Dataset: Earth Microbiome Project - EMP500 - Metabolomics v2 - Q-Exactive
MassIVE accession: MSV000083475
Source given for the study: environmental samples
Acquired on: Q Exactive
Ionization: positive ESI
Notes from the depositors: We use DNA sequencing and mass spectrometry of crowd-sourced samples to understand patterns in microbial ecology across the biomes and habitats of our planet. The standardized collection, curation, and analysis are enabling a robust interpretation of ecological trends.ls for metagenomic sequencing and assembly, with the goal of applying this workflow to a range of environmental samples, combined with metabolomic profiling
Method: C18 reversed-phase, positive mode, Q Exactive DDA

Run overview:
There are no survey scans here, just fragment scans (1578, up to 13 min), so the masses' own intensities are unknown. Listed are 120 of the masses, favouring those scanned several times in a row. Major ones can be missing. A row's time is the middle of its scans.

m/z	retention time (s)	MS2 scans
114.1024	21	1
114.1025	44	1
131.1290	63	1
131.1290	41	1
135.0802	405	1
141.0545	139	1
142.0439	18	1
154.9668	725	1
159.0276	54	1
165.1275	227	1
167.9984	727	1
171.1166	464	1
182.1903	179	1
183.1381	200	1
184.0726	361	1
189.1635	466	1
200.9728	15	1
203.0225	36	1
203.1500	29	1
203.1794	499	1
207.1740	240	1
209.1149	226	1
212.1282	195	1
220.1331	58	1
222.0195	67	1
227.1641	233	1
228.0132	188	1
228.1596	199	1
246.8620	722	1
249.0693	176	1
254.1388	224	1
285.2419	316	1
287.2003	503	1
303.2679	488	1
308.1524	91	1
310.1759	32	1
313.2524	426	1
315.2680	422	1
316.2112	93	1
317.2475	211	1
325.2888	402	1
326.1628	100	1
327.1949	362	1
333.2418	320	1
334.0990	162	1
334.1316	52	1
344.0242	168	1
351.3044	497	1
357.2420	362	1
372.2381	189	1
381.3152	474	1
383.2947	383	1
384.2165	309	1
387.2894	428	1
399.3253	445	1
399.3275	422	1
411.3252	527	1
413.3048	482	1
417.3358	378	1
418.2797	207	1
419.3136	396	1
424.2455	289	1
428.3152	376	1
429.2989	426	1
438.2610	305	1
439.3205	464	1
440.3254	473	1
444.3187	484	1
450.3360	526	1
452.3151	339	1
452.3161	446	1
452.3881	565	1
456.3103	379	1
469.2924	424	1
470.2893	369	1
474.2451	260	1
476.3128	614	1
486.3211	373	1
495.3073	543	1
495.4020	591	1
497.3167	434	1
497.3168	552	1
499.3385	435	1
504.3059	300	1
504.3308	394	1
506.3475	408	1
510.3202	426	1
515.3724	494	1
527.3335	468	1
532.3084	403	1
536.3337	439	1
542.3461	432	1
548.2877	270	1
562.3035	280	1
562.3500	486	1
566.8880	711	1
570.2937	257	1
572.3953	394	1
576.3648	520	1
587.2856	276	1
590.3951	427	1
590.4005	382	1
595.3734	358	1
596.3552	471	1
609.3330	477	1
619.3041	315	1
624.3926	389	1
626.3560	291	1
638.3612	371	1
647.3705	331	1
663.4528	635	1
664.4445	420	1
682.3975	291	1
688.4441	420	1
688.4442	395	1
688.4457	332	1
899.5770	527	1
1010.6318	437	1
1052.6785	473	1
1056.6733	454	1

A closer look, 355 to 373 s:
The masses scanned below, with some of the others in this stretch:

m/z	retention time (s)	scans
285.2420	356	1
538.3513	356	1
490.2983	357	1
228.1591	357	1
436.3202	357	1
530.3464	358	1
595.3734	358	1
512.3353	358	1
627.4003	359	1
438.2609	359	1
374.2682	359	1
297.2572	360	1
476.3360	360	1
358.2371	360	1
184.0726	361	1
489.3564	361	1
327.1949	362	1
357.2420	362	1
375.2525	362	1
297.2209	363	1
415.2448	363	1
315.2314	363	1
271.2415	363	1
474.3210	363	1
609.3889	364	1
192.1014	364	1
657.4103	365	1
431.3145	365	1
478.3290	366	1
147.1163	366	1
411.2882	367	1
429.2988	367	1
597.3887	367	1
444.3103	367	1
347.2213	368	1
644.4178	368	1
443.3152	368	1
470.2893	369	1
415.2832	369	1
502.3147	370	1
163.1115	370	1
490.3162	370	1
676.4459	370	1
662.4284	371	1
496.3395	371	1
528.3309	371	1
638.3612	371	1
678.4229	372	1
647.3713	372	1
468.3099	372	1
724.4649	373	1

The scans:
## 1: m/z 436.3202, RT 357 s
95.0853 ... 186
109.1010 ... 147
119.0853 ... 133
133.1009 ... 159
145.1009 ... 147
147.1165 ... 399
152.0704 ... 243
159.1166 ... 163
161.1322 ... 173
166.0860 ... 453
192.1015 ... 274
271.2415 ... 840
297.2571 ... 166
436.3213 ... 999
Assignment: Tentative composition C29H42NO2+. Possibly formed in the source. Confidence 0.72.
Peak assignments:
95.0853: C7H11+
109.1010: C8H13+
119.0853: C9H11+
145.1009: C11H13+
147.1165: C11H15+
152.0704: C8H10NO2+
159.1166: C12H15+
161.1322: C12H17+
166.0860: C9H12NO2+
192.1015: C11H14NO2+
271.2415: C20H31+
297.2571: C22H33+
436.3213: C29H42NO2+ precursor

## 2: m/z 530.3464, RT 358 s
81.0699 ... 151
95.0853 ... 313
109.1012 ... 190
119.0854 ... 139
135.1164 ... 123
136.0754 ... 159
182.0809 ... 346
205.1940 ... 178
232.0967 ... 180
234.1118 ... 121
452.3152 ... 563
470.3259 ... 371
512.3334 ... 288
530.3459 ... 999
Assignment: Ion formula C31H48NO6+; adduct and structure open. Confidence 1.00.
Peak assignments:
81.0699: C6H9+
95.0853: C7H11+
109.1012: C8H13+
119.0854: C9H11+
136.0754: C8H10NO+
182.0809: C9H12NO3+
205.1940: C15H25+
232.0967: C13H14NO3+
234.1118: C13H16NO3+
452.3152: C29H42NO3+
470.3259: C29H44NO4+
530.3459: C31H48NO6+ precursor

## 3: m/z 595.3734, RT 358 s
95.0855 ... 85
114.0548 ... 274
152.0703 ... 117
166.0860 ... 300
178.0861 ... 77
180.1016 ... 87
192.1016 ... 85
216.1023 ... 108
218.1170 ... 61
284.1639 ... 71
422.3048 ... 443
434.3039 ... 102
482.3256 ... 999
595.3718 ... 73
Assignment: Likely formula C35H50N2O6 ([M+H]+, ion C35H51N2O6+). Confidence 0.86.
Peak assignments:
95.0855: C7H11+
114.0548: C5H8NO2+
152.0703: C8H10NO2+
166.0860: C9H12NO2+
178.0861: C10H12NO2+
180.1016: C10H14NO2+
192.1016: C11H14NO2+
216.1023: C13H14NO2+
218.1170: C13H16NO2+
284.1639: C18H22NO2+
422.3048: C28H40NO2+
434.3039: C29H40NO2+
482.3256: C30H44NO4+
595.3718: C35H51N2O6+ precursor

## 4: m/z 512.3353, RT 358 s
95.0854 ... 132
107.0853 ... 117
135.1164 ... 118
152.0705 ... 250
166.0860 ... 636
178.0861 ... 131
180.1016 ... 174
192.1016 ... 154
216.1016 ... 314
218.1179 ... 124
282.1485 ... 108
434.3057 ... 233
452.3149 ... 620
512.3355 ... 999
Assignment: Tentative composition C31H46NO5+. This ion alone may not settle the call. Confidence 0.75.
Peak assignments:
95.0854: C7H11+
107.0853: C8H11+
152.0705: C8H10NO2+
166.0860: C9H12NO2+
178.0861: C10H12NO2+
180.1016: C10H14NO2+
192.1016: C11H14NO2+
216.1016: C13H14NO2+
218.1179: C13H16NO2+
282.1485: C18H20NO2+
434.3057: C29H40NO2+
452.3149: C29H42NO3+
512.3355: C31H46NO5+ precursor

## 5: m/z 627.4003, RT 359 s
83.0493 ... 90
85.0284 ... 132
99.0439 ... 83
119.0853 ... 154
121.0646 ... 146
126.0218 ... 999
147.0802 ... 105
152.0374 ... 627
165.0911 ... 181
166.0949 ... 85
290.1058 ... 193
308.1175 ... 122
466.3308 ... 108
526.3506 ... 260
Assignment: Tentative composition C36H55N2O7+. Confidence 0.58.
Peak assignments:
83.0493: C5H7O+
85.0284: C4H5O2+
99.0439: C5H7O2+
119.0853: C9H11+
121.0646: C8H9O+
147.0802: C10H11O+
165.0911: C10H13O2+
290.1058: C18H14N2O2+•
466.3308: C30H44NO3+
526.3506: C32H48NO5+

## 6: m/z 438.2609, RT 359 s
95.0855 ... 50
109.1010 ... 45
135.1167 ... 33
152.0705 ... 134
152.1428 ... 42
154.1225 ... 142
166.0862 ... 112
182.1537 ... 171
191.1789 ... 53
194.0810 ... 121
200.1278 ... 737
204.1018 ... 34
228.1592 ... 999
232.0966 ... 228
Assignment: Candidate ion formulas, none certain: C20H41NO7P+, score 0.57. The first would be C20H40NO7P as [M+H]+. If C20H41NO7P+: fragments: 232.0966 C13H14NO3+, 228.1592 C12H22NO3+, 200.1278 C10H18NO3+, 194.0810 C10H12NO3+, 191.1789 C14H23+, 182.1537 C11H20NO+, 166.0862 C9H12NO2+, 154.1225 C9H16NO+, 152.1428 C10H18N+, 152.0705 C8H10NO2+, 109.1010 C8H13+, 95.0855 C7H11+. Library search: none.

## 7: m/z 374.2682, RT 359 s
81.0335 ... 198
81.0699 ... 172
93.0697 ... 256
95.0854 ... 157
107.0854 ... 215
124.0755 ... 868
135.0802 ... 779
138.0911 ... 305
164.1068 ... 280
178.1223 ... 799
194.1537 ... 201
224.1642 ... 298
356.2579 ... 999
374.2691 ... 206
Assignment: Ion formula C23H36NO3+; adduct and structure open. Confidence 0.99.
Peak assignments:
81.0335: C5H5O+
81.0699: C6H9+
93.0697: C7H9+
95.0854: C7H11+
107.0854: C8H11+
124.0755: C7H10NO+
135.0802: C9H11O+
138.0911: C8H12NO+
164.1068: C10H14NO+
178.1223: C11H16NO+
194.1537: C12H20NO+
224.1642: C13H22NO2+
356.2579: C23H34NO2+
374.2691: C23H36NO3+ precursor

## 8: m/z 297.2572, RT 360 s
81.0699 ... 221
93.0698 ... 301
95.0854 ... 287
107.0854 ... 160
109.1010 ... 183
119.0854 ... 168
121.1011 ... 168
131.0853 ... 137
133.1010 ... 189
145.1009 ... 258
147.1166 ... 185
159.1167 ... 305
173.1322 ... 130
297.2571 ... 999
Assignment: Ion formula C22H33+; adduct and structure open. Confidence 0.92.
Peak assignments:
81.0699: C6H9+
93.0698: C7H9+
95.0854: C7H11+
107.0854: C8H11+
109.1010: C8H13+
119.0854: C9H11+
131.0853: C10H11+
145.1009: C11H13+
147.1166: C11H15+
159.1167: C12H15+
173.1322: C13H17+
297.2571: C22H33+ precursor

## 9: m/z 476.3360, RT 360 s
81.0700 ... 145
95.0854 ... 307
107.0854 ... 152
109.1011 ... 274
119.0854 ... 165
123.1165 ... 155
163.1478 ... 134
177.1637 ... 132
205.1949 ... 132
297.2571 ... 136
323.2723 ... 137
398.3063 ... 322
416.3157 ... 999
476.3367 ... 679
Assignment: Tentative composition C28H46NO5+. Confidence 0.73.
Peak assignments:
81.0700: C6H9+
95.0854: C7H11+
107.0854: C8H11+
109.1011: C8H13+
119.0854: C9H11+
163.1478: C12H19+
177.1637: C13H21+
205.1949: C15H25+
297.2571: C22H33+
323.2723: C24H35+
398.3063: C26H40NO2+
416.3157: C26H42NO3+
476.3367: C28H46NO5+ precursor

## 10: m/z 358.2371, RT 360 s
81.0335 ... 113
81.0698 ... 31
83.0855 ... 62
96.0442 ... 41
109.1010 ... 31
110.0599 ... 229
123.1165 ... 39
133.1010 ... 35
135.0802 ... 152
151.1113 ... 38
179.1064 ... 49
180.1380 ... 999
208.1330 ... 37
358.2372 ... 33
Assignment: Ion formula C22H32NO3+; adduct and structure open. Confidence 0.91.
Peak assignments:
81.0335: C5H5O+
83.0855: C6H11+
96.0442: C5H6NO+
110.0599: C6H8NO+
135.0802: C9H11O+
179.1064: C11H15O2+
180.1380: C11H18NO+
358.2372: C22H32NO3+ precursor

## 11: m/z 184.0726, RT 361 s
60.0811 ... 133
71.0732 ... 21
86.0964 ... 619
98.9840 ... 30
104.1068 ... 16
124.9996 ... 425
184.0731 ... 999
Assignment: Ion formula C5H15NO4P+; adduct and structure open. Confidence 1.00.
Peak assignments:
60.0811: C3H10N+
86.0964: C5H12N+
98.9840: H4O4P+
124.9996: C2H6O4P+
184.0731: C5H15NO4P+ precursor

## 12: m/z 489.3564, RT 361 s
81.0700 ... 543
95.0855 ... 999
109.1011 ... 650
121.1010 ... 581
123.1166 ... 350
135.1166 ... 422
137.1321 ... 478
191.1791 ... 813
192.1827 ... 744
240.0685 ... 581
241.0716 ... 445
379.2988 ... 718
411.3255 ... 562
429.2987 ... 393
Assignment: Tentative composition C30H49O5+. Confidence 0.89.
Peak assignments:
81.0700: C6H9+
95.0855: C7H11+
109.1011: C8H13+
137.1321: C10H17+
191.1791: C14H23+
379.2988: C27H39O+
411.3255: C28H43O2+
429.2987: C27H41O4+

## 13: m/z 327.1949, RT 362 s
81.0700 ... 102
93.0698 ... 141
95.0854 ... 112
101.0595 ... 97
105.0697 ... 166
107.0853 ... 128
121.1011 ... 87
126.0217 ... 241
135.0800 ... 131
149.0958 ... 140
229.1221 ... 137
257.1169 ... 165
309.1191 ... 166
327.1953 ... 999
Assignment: Ion formula C21H27O3+; adduct and structure open. Confidence 0.99.
Peak assignments:
81.0700: C6H9+
93.0698: C7H9+
95.0854: C7H11+
101.0595: C5H9O2+
105.0697: C8H9+
107.0853: C8H11+
135.0800: C9H11O+
149.0958: C10H13O+
229.1221: C15H17O2+
257.1169: C16H17O3+
327.1953: C21H27O3+ precursor

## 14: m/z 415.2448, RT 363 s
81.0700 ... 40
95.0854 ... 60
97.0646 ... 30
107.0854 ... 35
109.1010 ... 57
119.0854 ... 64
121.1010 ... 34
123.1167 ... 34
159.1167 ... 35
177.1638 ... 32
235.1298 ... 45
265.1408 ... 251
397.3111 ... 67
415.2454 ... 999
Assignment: Tentative composition C23H36NaO5+. Confidence 0.62.
Peak assignments:
81.0700: C6H9+
95.0854: C7H11+
97.0646: C6H9O+
107.0854: C8H11+
109.1010: C8H13+
119.0854: C9H11+
159.1167: C12H15+
177.1638: C13H21+
235.1298: C12H20NaO3+
265.1408: C13H22NaO4+
415.2454: C23H36NaO5+ precursor

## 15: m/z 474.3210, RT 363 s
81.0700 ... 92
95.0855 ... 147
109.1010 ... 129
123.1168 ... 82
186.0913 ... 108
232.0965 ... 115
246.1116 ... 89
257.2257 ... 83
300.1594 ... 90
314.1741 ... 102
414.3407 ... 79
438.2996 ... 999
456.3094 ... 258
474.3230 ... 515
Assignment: Ion formula C28H44NO5+; adduct and structure open. Confidence 0.99.
Peak assignments:
81.0700: C6H9+
95.0855: C7H11+
109.1010: C8H13+
186.0913: C12H12NO+
232.0965: C13H14NO3+
246.1116: C14H16NO3+
257.2257: C19H29+
300.1594: C18H22NO3+
314.1741: C19H24NO3+
438.2996: C28H40NO3+
456.3094: C28H42NO4+
474.3230: C28H44NO5+ precursor

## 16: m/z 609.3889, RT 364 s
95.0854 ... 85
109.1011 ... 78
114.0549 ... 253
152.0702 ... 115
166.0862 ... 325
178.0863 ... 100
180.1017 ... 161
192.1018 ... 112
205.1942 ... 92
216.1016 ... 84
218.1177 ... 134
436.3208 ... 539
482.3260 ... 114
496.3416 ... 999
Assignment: Likely formula C36H52N2O6 ([M+H]+, ion C36H53N2O6+). Confidence 0.77.
Peak assignments:
95.0854: C7H11+
109.1011: C8H13+
114.0549: C5H8NO2+
152.0702: C8H10NO2+
166.0862: C9H12NO2+
178.0863: C10H12NO2+
180.1017: C10H14NO2+
192.1018: C11H14NO2+
205.1942: C15H25+
216.1016: C13H14NO2+
218.1177: C13H16NO2+
436.3208: C29H42NO2+
482.3260: C30H44NO4+
496.3416: C31H46NO4+

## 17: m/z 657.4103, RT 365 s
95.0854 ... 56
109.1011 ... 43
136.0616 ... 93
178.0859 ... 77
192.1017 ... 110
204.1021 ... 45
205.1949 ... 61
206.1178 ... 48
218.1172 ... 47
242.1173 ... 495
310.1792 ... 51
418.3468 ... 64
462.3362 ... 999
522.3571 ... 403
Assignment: Small ions: 136.0616 C5H6N5+, 95.0854 C7H11+. Candidate ion formulas, none certain: C37H57N2O8+, score 0.30. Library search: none.

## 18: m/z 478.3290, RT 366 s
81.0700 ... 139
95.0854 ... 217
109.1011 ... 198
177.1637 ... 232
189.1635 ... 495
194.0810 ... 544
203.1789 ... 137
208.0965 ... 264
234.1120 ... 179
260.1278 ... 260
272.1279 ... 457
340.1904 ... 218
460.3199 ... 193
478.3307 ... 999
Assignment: Likely formula C29H45NO3 ([M+Na]+, ion C29H45NNaO3+). Confidence 0.79. Likely class: Steroids and steroid derivatives.
Structure candidates for C29H45NO3 [M+Na]+, most likely first:
Ecalcidene, C=C1C(=CC=C2CCCC3(C)C2CCC3C(C)CCC(=O)N2CCCCC2)CC(O)CC1O (0.49)
not listed (0.51)
Peak assignments:
81.0700: C6H9+
95.0854: C7H11+
109.1011: C8H13+
177.1637: C13H21+
189.1635: C14H21+
194.0810: C10H12NO3+
203.1789: C15H23+
208.0965: C11H14NO3+
234.1120: C13H16NO3+
260.1278: C15H18NO3+
272.1279: C16H18NO3+
460.3199: C29H43NNaO2+
478.3307: C29H45NNaO3+ precursor

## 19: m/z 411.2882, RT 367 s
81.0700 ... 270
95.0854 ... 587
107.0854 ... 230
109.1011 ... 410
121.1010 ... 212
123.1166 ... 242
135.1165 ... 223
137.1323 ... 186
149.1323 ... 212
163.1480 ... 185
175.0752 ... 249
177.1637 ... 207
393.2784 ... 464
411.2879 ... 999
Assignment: Precursor ion composition C27H39O3+; no structure assigned.
Peak assignments:
81.0700: C6H9+
95.0854: C7H11+
107.0854: C8H11+
109.1011: C8H13+
137.1323: C10H17+
149.1323: C11H17+
163.1480: C12H19+
175.0752: C11H11O2+
177.1637: C13H21+
393.2784: C27H37O2+
411.2879: C27H39O3+ precursor

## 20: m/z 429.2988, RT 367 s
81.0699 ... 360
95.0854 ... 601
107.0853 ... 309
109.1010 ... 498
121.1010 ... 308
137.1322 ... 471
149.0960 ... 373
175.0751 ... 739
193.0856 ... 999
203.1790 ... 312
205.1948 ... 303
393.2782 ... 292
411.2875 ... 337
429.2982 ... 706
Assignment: Ion formula C27H41O4+; adduct and structure open. Confidence 1.00.
Peak assignments:
81.0699: C6H9+
95.0854: C7H11+
107.0853: C8H11+
109.1010: C8H13+
137.1322: C10H17+
149.0960: C10H13O+
175.0751: C11H11O2+
193.0856: C11H13O3+
203.1790: C15H23+
205.1948: C15H25+
393.2782: C27H37O2+
429.2982: C27H41O4+ precursor

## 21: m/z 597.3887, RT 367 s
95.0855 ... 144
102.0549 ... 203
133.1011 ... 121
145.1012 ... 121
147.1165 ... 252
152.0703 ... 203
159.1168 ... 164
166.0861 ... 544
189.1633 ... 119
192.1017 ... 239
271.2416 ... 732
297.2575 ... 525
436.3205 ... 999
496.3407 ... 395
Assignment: Tentative composition C35H53N2O6+. Confidence 0.78.
Peak assignments:
95.0855: C7H11+
102.0549: C4H8NO2+
145.1012: C11H13+
147.1165: C11H15+
152.0703: C8H10NO2+
159.1168: C12H15+
166.0861: C9H12NO2+
189.1633: C14H21+
192.1017: C11H14NO2+
271.2416: C20H31+
297.2575: C22H33+
436.3205: C29H42NO2+
496.3407: C31H46NO4+

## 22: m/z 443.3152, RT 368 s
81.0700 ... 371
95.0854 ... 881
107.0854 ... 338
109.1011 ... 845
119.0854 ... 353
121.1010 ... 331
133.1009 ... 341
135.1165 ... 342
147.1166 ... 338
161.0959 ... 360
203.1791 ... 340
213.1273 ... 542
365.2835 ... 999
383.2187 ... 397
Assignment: Ion formula C28H43O4+; adduct and structure open. Confidence 1.00.
Peak assignments:
81.0700: C6H9+
95.0854: C7H11+
107.0854: C8H11+
109.1011: C8H13+
119.0854: C9H11+
147.1166: C11H15+
161.0959: C11H13O+
203.1791: C15H23+
213.1273: C15H17O+
365.2835: C26H37O+

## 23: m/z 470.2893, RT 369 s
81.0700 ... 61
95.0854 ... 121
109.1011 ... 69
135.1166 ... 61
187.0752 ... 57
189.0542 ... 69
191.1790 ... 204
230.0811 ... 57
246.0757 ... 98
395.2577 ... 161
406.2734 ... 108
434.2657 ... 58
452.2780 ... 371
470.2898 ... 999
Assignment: Tentative composition C28H40NO5+. Confidence 0.88.
Peak assignments:
81.0700: C6H9+
95.0854: C7H11+
109.1011: C8H13+
187.0752: C12H11O2+
189.0542: C11H9O3+
191.1790: C14H23+
230.0811: C13H12NO3+
246.0757: C13H12NO4+
395.2577: C26H35O3+
406.2734: C27H36NO2+
452.2780: C28H38NO4+
470.2898: C28H40NO5+ precursor

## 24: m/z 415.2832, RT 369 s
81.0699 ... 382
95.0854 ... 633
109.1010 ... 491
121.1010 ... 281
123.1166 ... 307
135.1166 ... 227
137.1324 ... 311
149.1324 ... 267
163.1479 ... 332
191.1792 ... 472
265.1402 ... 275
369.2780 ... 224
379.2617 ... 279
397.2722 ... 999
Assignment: Tentative composition C26H39O4+. Confidence 0.78.
Peak assignments:
81.0699: C6H9+
95.0854: C7H11+
109.1010: C8H13+
137.1324: C10H17+
149.1324: C11H17+
163.1479: C12H19+
191.1792: C14H23+
369.2780: C25H37O2+
379.2617: C26H35O2+
397.2722: C26H37O3+

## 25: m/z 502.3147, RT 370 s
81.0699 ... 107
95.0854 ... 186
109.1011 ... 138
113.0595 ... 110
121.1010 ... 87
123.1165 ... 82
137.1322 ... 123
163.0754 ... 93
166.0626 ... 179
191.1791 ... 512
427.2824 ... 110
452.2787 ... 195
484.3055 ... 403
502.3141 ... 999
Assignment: Tentative composition C29H44NO6+. This ion alone may not settle the call. Confidence 0.55.
Peak assignments:
81.0699: C6H9+
95.0854: C7H11+
109.1011: C8H13+
113.0595: C6H9O2+
137.1322: C10H17+
163.0754: C10H11O2+
166.0626: C9H10O3+•
191.1791: C14H23+
427.2824: C27H39O4+
452.2787: C28H38NO4+
484.3055: C29H42NO5+
502.3141: C29H44NO6+ precursor

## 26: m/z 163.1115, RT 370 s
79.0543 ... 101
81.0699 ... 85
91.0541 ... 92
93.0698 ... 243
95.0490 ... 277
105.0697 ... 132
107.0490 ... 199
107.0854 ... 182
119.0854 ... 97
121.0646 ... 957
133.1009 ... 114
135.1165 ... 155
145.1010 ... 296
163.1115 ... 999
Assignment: Ion formula C11H15O+; adduct and structure open. Confidence 1.00.
Peak assignments:
79.0543: C6H7+
81.0699: C6H9+
91.0541: C7H7+
93.0698: C7H9+
95.0490: C6H7O+
105.0697: C8H9+
107.0490: C7H7O+
107.0854: C8H11+
119.0854: C9H11+
121.0646: C8H9O+
145.1010: C11H13+
163.1115: C11H15O+ precursor

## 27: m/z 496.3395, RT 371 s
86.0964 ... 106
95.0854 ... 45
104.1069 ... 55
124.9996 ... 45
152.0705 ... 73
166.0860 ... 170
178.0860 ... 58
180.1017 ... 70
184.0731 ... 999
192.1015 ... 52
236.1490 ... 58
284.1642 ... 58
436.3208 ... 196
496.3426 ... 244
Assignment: LPC 16:0, C24H50NO7P, [M+H]+; lysophosphatidylcholine by its class-specific fragments. The spectrum gives chain length, not branching or attachment site.
Peak assignments:
86.0964: C5H12N+
95.0854: C7H11+
104.1069: C5H14NO+
124.9996: C2H6O4P+
152.0705: C8H10NO2+
166.0860: C9H12NO2+
178.0860: C10H12NO2+
180.1017: C10H14NO2+
184.0731: C5H15NO4P+
192.1015: C11H14NO2+
496.3426: C24H51NO7P+ precursor

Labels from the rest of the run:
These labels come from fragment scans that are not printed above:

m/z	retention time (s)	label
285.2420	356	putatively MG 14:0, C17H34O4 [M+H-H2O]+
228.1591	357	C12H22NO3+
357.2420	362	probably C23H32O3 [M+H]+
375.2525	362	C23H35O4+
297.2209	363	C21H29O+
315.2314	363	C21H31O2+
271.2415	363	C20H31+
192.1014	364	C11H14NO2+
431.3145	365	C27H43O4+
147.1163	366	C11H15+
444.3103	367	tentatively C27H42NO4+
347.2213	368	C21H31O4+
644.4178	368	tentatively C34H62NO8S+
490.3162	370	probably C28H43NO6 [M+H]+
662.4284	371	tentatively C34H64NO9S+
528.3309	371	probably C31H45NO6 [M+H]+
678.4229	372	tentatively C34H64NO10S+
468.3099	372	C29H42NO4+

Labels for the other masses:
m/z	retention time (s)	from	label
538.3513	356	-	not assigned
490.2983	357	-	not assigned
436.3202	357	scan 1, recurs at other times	tentatively C29H42NO2+ (perhaps background, or a peak's tail)
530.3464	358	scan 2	C31H48NO6+
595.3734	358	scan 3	probably C35H50N2O6 [M+H]+
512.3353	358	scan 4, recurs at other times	tentatively C31H46NO5+ (perhaps background, or a peak's tail)
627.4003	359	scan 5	tentatively C36H55N2O7+
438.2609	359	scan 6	not assigned
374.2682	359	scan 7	C23H36NO3+
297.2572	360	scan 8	C22H33+
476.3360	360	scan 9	tentatively C28H46NO5+
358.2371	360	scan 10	C22H32NO3+
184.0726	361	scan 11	C5H15NO4P+
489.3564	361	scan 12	tentatively C30H49O5+
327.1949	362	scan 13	C21H27O3+
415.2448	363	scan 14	tentatively C23H36NaO5+
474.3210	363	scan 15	C28H44NO5+
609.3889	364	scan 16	probably C36H52N2O6 [M+H]+
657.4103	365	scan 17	not assigned
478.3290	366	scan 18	probably C29H45NO3 [M+Na]+
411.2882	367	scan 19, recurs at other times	C27H39O3+ (perhaps background, or a peak's tail)
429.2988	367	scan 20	C27H41O4+
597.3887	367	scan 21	tentatively C35H53N2O6+
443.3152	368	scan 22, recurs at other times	C28H43O4+ (perhaps background, or a peak's tail)
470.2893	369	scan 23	tentatively C28H40NO5+
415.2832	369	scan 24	tentatively C26H39O4+
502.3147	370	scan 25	tentatively C29H44NO6+
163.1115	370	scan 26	C11H15O+
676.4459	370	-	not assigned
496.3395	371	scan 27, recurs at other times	LPC 16:0, C24H50NO7P [M+H]+ (perhaps background, or a peak's tail)
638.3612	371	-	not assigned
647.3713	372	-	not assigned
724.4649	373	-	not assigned